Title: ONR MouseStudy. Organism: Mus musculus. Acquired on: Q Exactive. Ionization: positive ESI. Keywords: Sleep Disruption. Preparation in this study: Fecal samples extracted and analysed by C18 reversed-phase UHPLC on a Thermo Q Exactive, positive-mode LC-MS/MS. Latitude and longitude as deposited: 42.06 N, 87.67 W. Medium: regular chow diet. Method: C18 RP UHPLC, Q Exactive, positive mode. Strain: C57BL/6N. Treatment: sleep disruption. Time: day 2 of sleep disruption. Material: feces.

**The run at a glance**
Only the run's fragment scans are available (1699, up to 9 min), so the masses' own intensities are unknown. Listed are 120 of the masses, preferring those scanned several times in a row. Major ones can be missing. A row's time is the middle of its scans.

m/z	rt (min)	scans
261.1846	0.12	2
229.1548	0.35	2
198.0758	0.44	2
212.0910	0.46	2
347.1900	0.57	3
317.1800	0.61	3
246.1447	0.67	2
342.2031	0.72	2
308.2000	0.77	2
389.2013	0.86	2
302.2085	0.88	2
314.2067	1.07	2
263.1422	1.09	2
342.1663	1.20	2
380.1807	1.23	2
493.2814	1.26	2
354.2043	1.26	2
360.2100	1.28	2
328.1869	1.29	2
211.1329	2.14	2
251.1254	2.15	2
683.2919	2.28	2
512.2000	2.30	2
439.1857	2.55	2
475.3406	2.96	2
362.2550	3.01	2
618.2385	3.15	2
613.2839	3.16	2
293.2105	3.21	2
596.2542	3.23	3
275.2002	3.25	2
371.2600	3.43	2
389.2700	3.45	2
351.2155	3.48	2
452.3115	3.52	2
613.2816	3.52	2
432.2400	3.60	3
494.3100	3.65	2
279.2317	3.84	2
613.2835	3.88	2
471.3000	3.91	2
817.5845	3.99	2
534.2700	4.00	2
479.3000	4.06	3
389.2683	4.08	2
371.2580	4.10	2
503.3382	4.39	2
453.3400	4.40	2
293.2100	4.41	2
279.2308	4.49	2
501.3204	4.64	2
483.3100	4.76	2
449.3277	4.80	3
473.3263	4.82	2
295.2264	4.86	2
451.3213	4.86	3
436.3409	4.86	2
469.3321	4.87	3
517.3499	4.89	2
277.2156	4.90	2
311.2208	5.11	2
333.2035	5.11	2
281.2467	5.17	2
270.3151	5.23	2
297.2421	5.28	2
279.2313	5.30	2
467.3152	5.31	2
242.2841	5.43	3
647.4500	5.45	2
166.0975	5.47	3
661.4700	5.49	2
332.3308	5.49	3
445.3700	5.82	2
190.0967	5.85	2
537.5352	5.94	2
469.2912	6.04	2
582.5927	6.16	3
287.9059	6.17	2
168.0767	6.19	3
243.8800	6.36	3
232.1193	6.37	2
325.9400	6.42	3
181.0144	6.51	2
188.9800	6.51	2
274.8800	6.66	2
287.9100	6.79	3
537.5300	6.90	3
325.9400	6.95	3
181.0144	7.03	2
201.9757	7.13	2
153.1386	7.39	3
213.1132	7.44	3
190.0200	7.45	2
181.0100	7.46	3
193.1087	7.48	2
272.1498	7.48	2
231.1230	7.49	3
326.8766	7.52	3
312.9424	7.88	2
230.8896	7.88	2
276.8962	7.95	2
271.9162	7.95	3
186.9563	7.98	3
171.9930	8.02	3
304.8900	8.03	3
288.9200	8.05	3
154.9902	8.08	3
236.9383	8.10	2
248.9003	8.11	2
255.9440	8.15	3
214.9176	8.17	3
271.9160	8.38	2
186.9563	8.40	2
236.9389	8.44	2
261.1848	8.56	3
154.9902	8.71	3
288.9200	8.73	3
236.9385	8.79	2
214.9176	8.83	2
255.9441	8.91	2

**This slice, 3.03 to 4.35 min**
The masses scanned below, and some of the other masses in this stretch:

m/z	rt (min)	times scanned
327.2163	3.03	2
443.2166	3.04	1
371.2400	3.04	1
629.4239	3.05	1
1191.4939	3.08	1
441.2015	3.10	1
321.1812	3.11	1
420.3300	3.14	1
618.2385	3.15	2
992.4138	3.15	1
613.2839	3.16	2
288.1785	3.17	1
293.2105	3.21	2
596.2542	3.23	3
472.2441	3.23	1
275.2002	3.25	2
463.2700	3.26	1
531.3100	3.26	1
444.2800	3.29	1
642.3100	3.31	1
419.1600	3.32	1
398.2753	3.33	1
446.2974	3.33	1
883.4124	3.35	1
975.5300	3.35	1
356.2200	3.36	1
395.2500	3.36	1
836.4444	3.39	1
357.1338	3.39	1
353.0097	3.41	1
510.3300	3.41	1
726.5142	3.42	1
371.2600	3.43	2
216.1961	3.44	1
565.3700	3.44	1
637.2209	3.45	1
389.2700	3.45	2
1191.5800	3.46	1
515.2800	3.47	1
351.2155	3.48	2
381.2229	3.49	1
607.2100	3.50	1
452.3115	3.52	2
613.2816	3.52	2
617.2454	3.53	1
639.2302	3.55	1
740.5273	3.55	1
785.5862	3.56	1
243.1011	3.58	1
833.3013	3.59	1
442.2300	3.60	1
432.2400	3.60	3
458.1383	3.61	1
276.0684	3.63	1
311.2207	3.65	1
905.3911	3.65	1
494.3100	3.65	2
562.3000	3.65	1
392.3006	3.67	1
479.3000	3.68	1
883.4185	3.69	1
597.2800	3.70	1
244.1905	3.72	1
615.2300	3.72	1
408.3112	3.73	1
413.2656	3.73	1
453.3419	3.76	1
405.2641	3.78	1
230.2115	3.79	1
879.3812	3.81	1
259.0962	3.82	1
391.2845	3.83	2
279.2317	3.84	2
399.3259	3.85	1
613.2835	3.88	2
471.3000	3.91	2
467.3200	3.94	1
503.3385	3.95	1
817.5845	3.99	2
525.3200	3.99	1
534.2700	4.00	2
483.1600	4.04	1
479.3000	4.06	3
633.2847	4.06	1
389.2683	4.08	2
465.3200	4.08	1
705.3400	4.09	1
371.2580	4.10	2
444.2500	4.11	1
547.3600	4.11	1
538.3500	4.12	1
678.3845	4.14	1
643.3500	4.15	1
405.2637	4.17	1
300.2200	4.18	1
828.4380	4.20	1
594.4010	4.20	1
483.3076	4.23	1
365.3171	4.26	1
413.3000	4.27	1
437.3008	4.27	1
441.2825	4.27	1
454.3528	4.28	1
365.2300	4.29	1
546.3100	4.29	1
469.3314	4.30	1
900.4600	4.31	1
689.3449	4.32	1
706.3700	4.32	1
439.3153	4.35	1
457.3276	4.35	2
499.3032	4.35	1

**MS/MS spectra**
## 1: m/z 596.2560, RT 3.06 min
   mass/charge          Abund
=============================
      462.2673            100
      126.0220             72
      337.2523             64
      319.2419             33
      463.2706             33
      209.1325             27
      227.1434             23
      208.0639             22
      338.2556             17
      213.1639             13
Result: [M+H]+ of C26H45NO10S2; a weak lead is 3-Sulfocholyltaurine, CC(CCC(=O)NCCS(=O)(=O)O)C1CCC2C3C(O)CC4CC(OS(=O)(=O)O)CCC4(C)C3CC(O)C12C or something close to it. Likely class: Steroids and steroid derivatives.
Ranked candidates for C26H45NO10S2 [M+H]+:
3-Sulfocholyltaurine, CC(CCC(=O)NCCS(=O)(=O)O)C1CCC2C3C(O)CC4CC(OS(=O)(=O)O)CCC4(C)C3CC(O)C12C 0.40
CC(CCC(=O)NCCS(=O)(=O)O)C1CCC2C3C(OS(=O)(=O)O)CC4CC(O)CCC4(C)C3CC(O)C12C 0.13
CC(CCC(=O)NCCS(=O)(=O)O)C1CCC2C3C(OS(=O)(=O)O)C(O)C4CC(O)CCC4(C)C3CCC12C 0.06
other 0.41

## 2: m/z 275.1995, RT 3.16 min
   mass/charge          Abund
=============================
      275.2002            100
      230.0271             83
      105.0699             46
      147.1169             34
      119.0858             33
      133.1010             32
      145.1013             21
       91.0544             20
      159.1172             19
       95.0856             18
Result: Assigned product ions: 147.1169 C11H15+, 119.0858 C9H11+, 105.0699 C8H9+. The ion is C18H27O2+.

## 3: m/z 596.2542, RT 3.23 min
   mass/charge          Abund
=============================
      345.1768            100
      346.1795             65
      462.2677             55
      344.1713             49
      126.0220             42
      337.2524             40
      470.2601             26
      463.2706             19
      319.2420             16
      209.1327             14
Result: Best ion formula, uncertain: C26H46NO10S2+.
Ranked candidates for C26H45NO10S2 [M+H]+:
3-Sulfocholyltaurine, CC(CCC(=O)NCCS(=O)(=O)O)C1CCC2C3C(O)CC4CC(OS(=O)(=O)O)CCC4(C)C3CC(O)C12C 0.35
other 0.65

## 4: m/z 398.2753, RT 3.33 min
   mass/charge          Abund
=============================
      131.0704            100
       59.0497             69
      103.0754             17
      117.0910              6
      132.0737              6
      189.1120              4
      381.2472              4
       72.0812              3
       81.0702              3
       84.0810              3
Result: Peaks explained: 381.2472 C18H37O8+, 189.1120 C9H17O4+, 131.0704 C6H11O3+, 117.0910 C6H13O2+, 103.0754 C5H11O2+, 59.0497 C3H7O+. Ion C18H40NO8+, likely [M+NH4]+ of C18H36O8; structure open. Likely class: Organooxygen compounds.
Ranked candidates for C18H36O8 [M+NH4]+:
CC(O)COC(C)COC(C)COC(C)COC(C)COC(C)C(=O)O (in silico) 0.20
CC(O)COC(C)COC(C)COC(C)C(=O)OC(C)COC(C)CO 0.03
other 0.77

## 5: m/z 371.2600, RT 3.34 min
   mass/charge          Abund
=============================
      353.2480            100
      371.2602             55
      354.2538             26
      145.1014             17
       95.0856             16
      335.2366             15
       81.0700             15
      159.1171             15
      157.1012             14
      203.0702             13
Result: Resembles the [M+H-H2O]+ spectrum of ChenoDeoxyCholic acid (CC(CCC(=O)O)C1CCC2C3C(O)CC4CC(O)CCC4(C)C3CCC12C, m/z 375.2894); the precursor differs by -H4. Ion formula C24H35O3+. The formula is firmer than the structure.

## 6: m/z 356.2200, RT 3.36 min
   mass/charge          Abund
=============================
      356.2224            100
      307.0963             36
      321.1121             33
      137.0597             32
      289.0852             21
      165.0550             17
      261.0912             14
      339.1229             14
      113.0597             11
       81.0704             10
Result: Low-mass fragments fit 81.0704 C6H9+. Formula: undetermined. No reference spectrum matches.

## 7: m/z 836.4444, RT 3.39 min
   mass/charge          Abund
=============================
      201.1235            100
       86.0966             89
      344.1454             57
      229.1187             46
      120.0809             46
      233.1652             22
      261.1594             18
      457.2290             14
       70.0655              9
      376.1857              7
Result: Fragment formulas: 233.1652 C14H21N2O+, 201.1235 C9H17N2O3+, 120.0809 C8H10N+, 86.0966 C5H12N+. Ion C39H62N7O13+, likely [M+H]+ of C39H61N7O13; structure open. Likely class: Polypeptides.

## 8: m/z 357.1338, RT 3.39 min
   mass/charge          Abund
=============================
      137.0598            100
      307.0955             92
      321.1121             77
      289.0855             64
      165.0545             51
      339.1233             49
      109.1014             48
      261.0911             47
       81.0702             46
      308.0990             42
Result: Mass differences fit H2O to 339.1233, 2 H2O to 321.1121. Low-mass fragments fit 109.1014 C8H13+, 81.0702 C6H9+. Formula: undetermined. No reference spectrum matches.

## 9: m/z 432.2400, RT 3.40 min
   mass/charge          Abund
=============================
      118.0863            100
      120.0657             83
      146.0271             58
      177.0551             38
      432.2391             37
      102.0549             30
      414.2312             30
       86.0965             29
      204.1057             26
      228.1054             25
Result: Mass differences fit H2O to 414.2312. Best ion formula, uncertain: C21H38NO6S+. This scan alone may not settle the call.

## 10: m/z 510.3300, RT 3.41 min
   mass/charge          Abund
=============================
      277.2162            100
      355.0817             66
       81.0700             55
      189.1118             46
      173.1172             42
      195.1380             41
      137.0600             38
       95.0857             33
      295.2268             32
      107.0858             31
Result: Assigned product ions: 277.2162 C18H29O2+, 81.0700 C6H9+. The ion is C24H48NO10+.

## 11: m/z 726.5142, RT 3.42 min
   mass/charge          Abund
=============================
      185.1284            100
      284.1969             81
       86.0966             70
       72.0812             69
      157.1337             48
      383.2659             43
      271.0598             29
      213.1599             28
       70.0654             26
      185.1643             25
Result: Ion C36H68N7O8+, likely [M+H]+ of C36H67N7O8; structure open. Likely class: Carboxylic acids and derivatives.

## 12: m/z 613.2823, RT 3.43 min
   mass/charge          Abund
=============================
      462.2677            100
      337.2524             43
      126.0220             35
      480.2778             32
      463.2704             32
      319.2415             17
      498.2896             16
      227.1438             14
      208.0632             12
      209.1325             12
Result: [M+NH4]+ of C26H45NO10S2; a weak lead is 3-Sulfocholyltaurine, CC(CCC(=O)NCCS(=O)(=O)O)C1CCC2C3C(O)CC4CC(OS(=O)(=O)O)CCC4(C)C3CC(O)C12C or something close to it. Likely class: Steroids and steroid derivatives.
Ranked candidates for C26H45NO10S2 [M+NH4]+:
3-Sulfocholyltaurine, CC(CCC(=O)NCCS(=O)(=O)O)C1CCC2C3C(O)CC4CC(OS(=O)(=O)O)CCC4(C)C3CC(O)C12C 0.28
CC(CCC(=O)NCCS(=O)(=O)O)C1CCC2C3C(OS(=O)(=O)O)CC4CC(O)CCC4(C)C3CC(O)C12C 0.14
CC(CCC(=O)NCCS(=O)(=O)O)C1CCC2C3C(O)CC4CC(O)CCC4(C)C3CC(OS(=O)(=O)O)C12C (in silico) 0.03
other 0.55

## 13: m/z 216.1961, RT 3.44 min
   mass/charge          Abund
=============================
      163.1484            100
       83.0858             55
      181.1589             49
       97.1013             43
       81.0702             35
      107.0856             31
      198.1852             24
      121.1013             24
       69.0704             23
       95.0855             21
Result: The ion is C12H26NO2+. Likely class: Fatty Acyls.

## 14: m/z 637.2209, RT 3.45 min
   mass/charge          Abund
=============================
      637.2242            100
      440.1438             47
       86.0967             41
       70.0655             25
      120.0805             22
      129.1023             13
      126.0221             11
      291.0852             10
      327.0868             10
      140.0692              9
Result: Low-mass fragments fit 120.0805 C8H10N+, 86.0967 C5H12N+, 70.0655 C4H8N+. Formula candidates: C24H37N4O16+ 0.08. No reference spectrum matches.

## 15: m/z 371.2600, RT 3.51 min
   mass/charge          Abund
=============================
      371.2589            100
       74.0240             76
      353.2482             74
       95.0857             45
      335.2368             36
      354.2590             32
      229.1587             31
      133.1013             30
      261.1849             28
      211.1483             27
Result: Mass differences fit H2O to 353.2482. Low-mass fragments fit 133.1013 C10H13+, 95.0857 C7H11+, 74.0240 C2H4NO2+. Formula: undetermined. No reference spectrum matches.

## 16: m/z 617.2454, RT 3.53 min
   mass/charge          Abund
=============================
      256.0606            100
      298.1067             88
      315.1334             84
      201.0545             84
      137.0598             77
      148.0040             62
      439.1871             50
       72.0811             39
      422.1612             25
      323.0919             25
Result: Low-mass fragments fit 72.0811 C4H10N+. Formula: undetermined. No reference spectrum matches.

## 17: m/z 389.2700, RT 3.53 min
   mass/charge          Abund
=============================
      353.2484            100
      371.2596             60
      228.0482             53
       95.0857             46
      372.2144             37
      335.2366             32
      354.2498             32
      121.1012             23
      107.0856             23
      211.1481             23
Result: Mass differences fit H2O to 371.2596, 2 H2O to 353.2484, 3 H2O to 335.2366. Low-mass fragments fit 121.1012 C9H13+, 107.0856 C8H11+, 95.0857 C7H11+. Formula: undetermined. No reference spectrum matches.

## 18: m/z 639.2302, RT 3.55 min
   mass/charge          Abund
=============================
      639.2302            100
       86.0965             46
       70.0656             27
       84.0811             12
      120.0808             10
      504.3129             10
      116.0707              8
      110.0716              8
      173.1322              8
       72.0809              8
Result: Low-mass fragments fit 120.0808 C8H10N+, 116.0707 C5H10NO2+, 86.0965 C5H12N+, 84.0811 C5H10N+, 70.0656 C4H8N+. Formula: undetermined. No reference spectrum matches.

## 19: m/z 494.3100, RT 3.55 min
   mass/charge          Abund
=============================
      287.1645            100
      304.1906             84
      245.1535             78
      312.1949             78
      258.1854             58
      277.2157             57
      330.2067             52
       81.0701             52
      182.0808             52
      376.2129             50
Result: Assigned product ions: 304.1906 C18H26NO3+, 287.1645 C18H23O3+, 245.1535 C16H21O2+. Ion C27H44NO7+, likely [M+H]+ of C27H43NO7; structure open.

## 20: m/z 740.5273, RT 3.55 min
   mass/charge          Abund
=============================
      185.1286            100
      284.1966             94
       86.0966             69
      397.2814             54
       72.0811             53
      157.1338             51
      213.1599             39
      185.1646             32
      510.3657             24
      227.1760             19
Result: Fragment formulas: 284.1966 C14H26N3O3+, 185.1286 C9H17N2O2+. Ion C37H70N7O8+, likely [M+H]+ of C37H69N7O8; structure open.

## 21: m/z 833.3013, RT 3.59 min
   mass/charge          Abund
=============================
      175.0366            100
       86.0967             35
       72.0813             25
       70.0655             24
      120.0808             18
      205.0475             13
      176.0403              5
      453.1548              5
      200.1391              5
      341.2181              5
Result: Low-mass fragments fit 120.0808 C8H10N+, 86.0967 C5H12N+, 72.0813 C4H10N+, 70.0655 C4H8N+. Formula: undetermined. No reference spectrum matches.

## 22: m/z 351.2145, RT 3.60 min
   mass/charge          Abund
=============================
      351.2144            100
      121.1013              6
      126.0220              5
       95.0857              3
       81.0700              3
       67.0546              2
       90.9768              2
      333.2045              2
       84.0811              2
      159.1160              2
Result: Mass differences fit H2O to 333.2045. Low-mass fragments fit 121.1013 C9H13+, 95.0857 C7H11+, 84.0811 C5H10N+, 81.0700 C6H9+, 67.0546 C5H7+. Formula: undetermined. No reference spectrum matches.

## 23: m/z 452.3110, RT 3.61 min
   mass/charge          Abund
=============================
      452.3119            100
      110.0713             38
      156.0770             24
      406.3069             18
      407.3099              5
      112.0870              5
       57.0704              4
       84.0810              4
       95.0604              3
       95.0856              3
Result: Ion C24H42N3O5+, likely [M+H]+ of C24H41N3O5; structure open. Likely class: Carboxylic acids and derivatives.
Ranked candidates for C24H41N3O5 [M+H]+:
O=C(O)CCCCCCCCCCCCCCCCC(=O)NC(Cc1cnc[nH]1)C(=O)O (in silico) 0.12
O=C(CCCCCCCC1OC1CCCCCCCCO)NC(Cc1cnc[nH]1)C(=O)O (in silico) 0.04
other 0.84

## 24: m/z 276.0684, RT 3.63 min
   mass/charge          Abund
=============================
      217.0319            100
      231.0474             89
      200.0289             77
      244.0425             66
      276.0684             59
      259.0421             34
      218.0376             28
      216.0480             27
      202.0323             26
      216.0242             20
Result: The ion is C14H14NO3S+.

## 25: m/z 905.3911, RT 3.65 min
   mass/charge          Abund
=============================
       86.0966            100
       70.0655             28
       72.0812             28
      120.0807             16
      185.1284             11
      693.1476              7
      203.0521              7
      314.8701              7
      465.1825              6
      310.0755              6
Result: Low-mass fragments fit 120.0807 C8H10N+, 86.0966 C5H12N+, 72.0812 C4H10N+, 70.0655 C4H8N+. Formula: undetermined. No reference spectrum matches.

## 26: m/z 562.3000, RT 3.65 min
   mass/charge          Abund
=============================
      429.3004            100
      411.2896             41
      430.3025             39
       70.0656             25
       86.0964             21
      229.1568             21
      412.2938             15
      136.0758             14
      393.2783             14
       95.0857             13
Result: Peaks explained: 429.3004 C24H45O4S+, 411.2896 C24H43O3S+. The ion is C27H48NO9S+. Likely class: Steroids and steroid derivatives.

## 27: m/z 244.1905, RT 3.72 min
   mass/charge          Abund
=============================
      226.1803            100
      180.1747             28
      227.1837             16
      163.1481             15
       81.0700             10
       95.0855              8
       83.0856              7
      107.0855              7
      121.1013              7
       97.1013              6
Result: Assigned ions: 226.1803 C13H24NO2+, 180.1747 C12H22N+. Ion C13H26NO3+, likely [M+H]+ of C13H25NO3; structure open. Likely class: Fatty Acyls.
Ranked candidates for C13H25NO3 [M+H]+:
13-amino-13-oxotridecanoic acid, NC(=O)CCCCCCCCCCCC(=O)O (in silico) 0.21
other 0.79

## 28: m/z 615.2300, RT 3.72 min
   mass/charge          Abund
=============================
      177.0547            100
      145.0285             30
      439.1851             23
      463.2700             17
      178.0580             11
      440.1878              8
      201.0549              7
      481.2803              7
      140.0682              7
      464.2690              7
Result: Best ion formula, uncertain: C34H35N2O9+.

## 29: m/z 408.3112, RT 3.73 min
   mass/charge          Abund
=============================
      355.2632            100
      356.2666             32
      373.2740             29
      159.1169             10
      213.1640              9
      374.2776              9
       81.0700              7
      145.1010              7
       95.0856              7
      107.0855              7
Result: Mass differences fit H2O + NH3 to 373.2740. [M+NH4]+ of C24H38O4; a weak lead is 7alpha-hydroxy-3-oxo-5beta-cholan-24-oate, CC(CCC(=O)O)C1CCC2C3C(O)CC4CC(=O)CCC4(C)C3CCC12C or something close to it. Likely class: Steroids and steroid derivatives.

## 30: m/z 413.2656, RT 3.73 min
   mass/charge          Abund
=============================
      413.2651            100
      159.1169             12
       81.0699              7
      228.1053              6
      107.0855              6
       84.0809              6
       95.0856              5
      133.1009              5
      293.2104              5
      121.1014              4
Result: Comes out with scan 29, and the two masses fit one molecule, C24H38O4, as [M+NH4]+ there and [M+Na]+ here. Without that clue: Low-mass fragments fit 159.1169 C12H15+, 107.0855 C8H11+, 95.0856 C7H11+, 84.0809 C5H10N+, 81.0699 C6H9+. Formula: undetermined. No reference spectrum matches.

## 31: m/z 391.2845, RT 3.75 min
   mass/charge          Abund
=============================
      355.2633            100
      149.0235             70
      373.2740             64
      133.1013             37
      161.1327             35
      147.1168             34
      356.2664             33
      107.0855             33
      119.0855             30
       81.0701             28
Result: Mass differences fit H2O to 373.2740, 2 H2O to 355.2633. The ion is C24H39O4+. This scan alone may not settle the call.

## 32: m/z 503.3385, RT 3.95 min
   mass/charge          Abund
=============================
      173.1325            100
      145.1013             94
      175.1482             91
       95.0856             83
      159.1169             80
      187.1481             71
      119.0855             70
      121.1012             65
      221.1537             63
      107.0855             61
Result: Peaks explained: 175.1482 C13H19+, 173.1325 C13H17+, 145.1013 C11H13+, 95.0856 C7H11+. Formula C30H46O6, ion [M+H]+. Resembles ilexgeninA (CC1CCC2(C(=O)O)CCC3(C)C(=CCC4C5(C)CCC(O)C(C)(C(=O)O)C5CCC43C)C2C1(C)O) but not peak for peak; possibly an isomer. Compound class: Lipids and lipid-like molecules > Prenol lipids.

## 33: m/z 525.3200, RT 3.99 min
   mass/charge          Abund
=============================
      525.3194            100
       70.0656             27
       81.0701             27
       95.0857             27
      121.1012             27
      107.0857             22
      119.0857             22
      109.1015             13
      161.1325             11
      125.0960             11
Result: Comes out with scan 32, and together they fit one molecule, C30H46O6, as [M+H]+ there and [M+Na]+ here. Going by this scan only: Low-mass fragments fit 121.1012 C9H13+, 107.0857 C8H11+, 95.0857 C7H11+, 81.0701 C6H9+, 70.0656 C4H8N+. Formula: undetermined. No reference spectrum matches.

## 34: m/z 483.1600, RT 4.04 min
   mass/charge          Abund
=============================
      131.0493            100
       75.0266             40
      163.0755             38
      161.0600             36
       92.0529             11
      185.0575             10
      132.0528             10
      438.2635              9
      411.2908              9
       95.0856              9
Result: Ion C24H28NaO9+, likely [M+Na]+ of C24H28O9; structure open.
Ranked candidates for C24H28O9 [M+Na]+:
COc1cc(C(O)C(COC(C)=O)Oc2ccc(C=CCOC(C)=O)cc2OC)ccc1O 0.50
COc1cc(C(O)C(COC(C)=O)Oc2ccc(C=CCOC(C)=O)cc2)cc(OC)c1O 0.04
other 0.46

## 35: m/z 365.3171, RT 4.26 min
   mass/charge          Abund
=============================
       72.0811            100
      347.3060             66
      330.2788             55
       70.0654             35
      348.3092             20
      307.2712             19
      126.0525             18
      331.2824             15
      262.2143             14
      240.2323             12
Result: Mass differences fit H2O to 347.3060, H2O + NH3 to 330.2788. Fragment formulas: 347.3060 C22H39N2O+, 330.2788 C22H36NO+, 72.0811 C4H10N+. A weak lead: FA 18:3;O amide of putrescine, C22H40N2O2, [M+H]+.

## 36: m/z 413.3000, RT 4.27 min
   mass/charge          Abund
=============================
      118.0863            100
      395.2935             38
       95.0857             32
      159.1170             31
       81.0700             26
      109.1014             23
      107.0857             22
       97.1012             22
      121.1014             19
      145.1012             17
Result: Low-mass fragments fit 159.1170 C12H15+, 118.0863 C5H12NO2+, 109.1014 C8H13+, 95.0857 C7H11+, 81.0700 C6H9+. Formula candidates: C22H41N2O5+ 0.72. Top candidate: [M+H]+ of C22H40N2O5. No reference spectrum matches.

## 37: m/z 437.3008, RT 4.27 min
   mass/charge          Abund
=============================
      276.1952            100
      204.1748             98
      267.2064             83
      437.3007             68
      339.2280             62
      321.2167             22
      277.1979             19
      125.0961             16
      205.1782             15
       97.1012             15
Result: Best ion formula, uncertain: C24H41N2O5+.

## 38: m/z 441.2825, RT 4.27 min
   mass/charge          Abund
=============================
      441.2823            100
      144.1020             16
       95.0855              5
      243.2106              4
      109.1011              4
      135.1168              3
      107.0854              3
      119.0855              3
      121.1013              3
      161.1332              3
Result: Best ion formula, uncertain: C24H41O7+. This spectrum alone may not be enough to confirm it.

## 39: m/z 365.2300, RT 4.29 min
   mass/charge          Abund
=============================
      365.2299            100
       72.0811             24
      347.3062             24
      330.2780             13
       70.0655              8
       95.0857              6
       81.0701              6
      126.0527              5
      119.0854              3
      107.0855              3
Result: Low-mass fragments fit 119.0854 C9H11+, 95.0857 C7H11+, 81.0701 C6H9+, 72.0811 C4H10N+, 70.0655 C4H8N+. Formula: undetermined. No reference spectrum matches.

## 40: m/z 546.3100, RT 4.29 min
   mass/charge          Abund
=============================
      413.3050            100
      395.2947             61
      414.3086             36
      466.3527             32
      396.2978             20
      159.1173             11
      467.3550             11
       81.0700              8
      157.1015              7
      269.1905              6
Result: Mass differences fit SO3 to 466.3527. The ion is C27H48NO8S+.

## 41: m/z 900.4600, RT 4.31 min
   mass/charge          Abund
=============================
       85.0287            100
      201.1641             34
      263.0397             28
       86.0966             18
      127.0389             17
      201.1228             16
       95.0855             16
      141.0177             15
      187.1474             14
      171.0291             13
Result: Low-mass fragments fit 95.0855 C7H11+, 86.0966 C5H12N+, 85.0287 C4H5O2+. Formula: undetermined. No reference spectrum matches.

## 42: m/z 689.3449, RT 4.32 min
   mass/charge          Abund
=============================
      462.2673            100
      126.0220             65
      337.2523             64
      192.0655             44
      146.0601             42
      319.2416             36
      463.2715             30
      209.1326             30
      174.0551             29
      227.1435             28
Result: Formula: undetermined. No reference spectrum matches.

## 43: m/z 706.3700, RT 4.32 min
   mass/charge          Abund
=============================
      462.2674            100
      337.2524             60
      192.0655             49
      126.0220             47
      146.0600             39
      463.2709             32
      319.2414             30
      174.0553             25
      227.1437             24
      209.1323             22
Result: Best ion formula, uncertain: C36H56N3O9S+.

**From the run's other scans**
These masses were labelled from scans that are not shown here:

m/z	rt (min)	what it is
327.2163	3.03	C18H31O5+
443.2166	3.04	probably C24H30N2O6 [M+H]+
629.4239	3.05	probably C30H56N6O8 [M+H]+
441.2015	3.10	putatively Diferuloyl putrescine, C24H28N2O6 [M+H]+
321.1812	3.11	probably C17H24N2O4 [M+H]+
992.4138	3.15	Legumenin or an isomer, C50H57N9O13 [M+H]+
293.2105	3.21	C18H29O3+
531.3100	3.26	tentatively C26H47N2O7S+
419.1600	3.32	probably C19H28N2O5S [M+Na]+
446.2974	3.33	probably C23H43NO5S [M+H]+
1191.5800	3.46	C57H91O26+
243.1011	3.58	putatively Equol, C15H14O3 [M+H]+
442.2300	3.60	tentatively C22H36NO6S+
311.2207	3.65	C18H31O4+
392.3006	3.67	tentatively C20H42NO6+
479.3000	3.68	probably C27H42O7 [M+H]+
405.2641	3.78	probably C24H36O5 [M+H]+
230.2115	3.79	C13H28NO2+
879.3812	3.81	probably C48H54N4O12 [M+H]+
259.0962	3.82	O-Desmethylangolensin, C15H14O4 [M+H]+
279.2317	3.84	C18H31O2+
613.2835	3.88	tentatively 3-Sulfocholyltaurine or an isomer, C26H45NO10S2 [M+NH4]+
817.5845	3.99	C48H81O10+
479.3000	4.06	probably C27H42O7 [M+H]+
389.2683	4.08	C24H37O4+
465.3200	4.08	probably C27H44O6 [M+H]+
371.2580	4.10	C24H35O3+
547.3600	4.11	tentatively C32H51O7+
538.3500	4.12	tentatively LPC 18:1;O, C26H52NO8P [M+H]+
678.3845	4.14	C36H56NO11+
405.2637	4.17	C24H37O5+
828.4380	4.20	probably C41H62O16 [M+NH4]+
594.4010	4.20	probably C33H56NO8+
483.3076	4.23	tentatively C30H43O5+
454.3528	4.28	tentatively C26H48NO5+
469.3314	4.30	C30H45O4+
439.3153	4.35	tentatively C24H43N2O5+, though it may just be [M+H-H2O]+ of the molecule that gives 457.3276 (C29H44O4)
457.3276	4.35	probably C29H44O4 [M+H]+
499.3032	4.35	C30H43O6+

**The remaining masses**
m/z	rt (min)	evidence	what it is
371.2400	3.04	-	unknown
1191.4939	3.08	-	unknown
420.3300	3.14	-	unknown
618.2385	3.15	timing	probably [M+Na]+ of the molecule that gives 596.2542 (tentatively 3-Sulfocholyltaurine or an isomer)
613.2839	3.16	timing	probably [M+NH4]+ of the molecule that gives 596.2542 (tentatively 3-Sulfocholyltaurine or an isomer)
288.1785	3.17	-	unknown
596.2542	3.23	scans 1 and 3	tentatively 3-Sulfocholyltaurine or an isomer, C26H45NO10S2 [M+H]+
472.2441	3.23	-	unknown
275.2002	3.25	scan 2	C18H27O2+
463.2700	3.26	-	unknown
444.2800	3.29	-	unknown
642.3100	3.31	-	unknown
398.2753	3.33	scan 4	probably C18H36O8 [M+NH4]+
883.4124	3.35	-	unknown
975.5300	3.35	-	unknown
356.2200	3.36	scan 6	unknown
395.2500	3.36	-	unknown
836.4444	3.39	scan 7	probably C39H61N7O13 [M+H]+
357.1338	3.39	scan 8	unknown
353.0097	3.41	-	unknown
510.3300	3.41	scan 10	C24H48NO10+
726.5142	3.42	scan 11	probably C36H67N7O8 [M+H]+
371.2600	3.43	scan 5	C24H35O3+
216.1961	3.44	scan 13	C12H26NO2+
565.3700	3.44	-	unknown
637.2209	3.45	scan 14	unknown
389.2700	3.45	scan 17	unknown
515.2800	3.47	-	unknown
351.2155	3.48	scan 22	unknown
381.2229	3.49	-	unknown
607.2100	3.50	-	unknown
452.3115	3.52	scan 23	probably C24H41N3O5 [M+H]+
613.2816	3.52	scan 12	tentatively 3-Sulfocholyltaurine or an isomer, C26H45NO10S2 [M+NH4]+
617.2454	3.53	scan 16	unknown
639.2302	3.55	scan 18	unknown
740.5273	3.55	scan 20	probably C37H69N7O8 [M+H]+
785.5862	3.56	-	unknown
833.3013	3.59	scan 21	unknown
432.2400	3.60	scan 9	tentatively C21H38NO6S+
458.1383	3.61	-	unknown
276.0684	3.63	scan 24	C14H14NO3S+
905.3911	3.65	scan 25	unknown
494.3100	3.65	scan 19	probably C27H43NO7 [M+H]+
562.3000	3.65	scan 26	C27H48NO9S+
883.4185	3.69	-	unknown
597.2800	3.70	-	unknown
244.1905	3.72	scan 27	probably C13H25NO3 [M+H]+
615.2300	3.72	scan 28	tentatively C34H35N2O9+
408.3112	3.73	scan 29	tentatively 7alpha-hydroxy-3-oxo-5beta-cholan-24-oate or an isomer, C24H38O4 [M+NH4]+
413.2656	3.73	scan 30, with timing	probably [M+Na]+ of the molecule that gives 408.3112 (tentatively 7alpha-hydroxy-3-oxo-5beta-cholan-24-oate or an isomer)
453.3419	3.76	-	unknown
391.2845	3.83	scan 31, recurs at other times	probably C24H39O4+ (perhaps background, or a peak's tail)
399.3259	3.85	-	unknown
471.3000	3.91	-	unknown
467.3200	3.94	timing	probably [M+H-2H2O]+ of the molecule that gives 503.3385 (tentatively ilexgeninA or an isomer)
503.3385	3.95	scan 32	tentatively ilexgeninA or an isomer, C30H46O6 [M+H]+
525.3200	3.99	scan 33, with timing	probably [M+Na]+ of the molecule that gives 503.3385 (tentatively ilexgeninA or an isomer)
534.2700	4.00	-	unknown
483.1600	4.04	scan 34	probably C24H28O9 [M+Na]+
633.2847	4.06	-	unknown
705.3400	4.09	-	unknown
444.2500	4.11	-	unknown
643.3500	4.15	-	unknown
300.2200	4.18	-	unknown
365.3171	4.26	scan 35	tentatively FA 18:3;O amide of putrescine, C22H40N2O2 [M+H]+
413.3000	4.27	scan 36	unknown
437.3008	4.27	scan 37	tentatively C24H41N2O5+
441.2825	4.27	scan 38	tentatively C24H41O7+
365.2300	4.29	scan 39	unknown
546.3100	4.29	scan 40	probably C27H48NO8S+
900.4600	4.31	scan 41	unknown
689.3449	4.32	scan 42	unknown
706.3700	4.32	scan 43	tentatively C36H56N3O9S+

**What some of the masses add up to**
- At 3.23 min, 3 masses probably come from one molecule, tentatively 3-Sulfocholyltaurine or an isomer (C26H45NO10S2): 596.2542 [M+H]+, 618.2385 [M+Na]+ and 613.2839 [M+NH4]+.
- At 3.73 min, 2 masses probably come from one molecule, tentatively 7alpha-hydroxy-3-oxo-5beta-cholan-24-oate or an isomer (C24H38O4): 408.3112 [M+NH4]+ and 413.2656 [M+Na]+.
- At 3.95 min, 3 masses probably come from one molecule, tentatively ilexgeninA or an isomer (C30H46O6): 503.3385 [M+H]+, 525.3200 [M+Na]+ and 467.3200 [M+H-2H2O]+.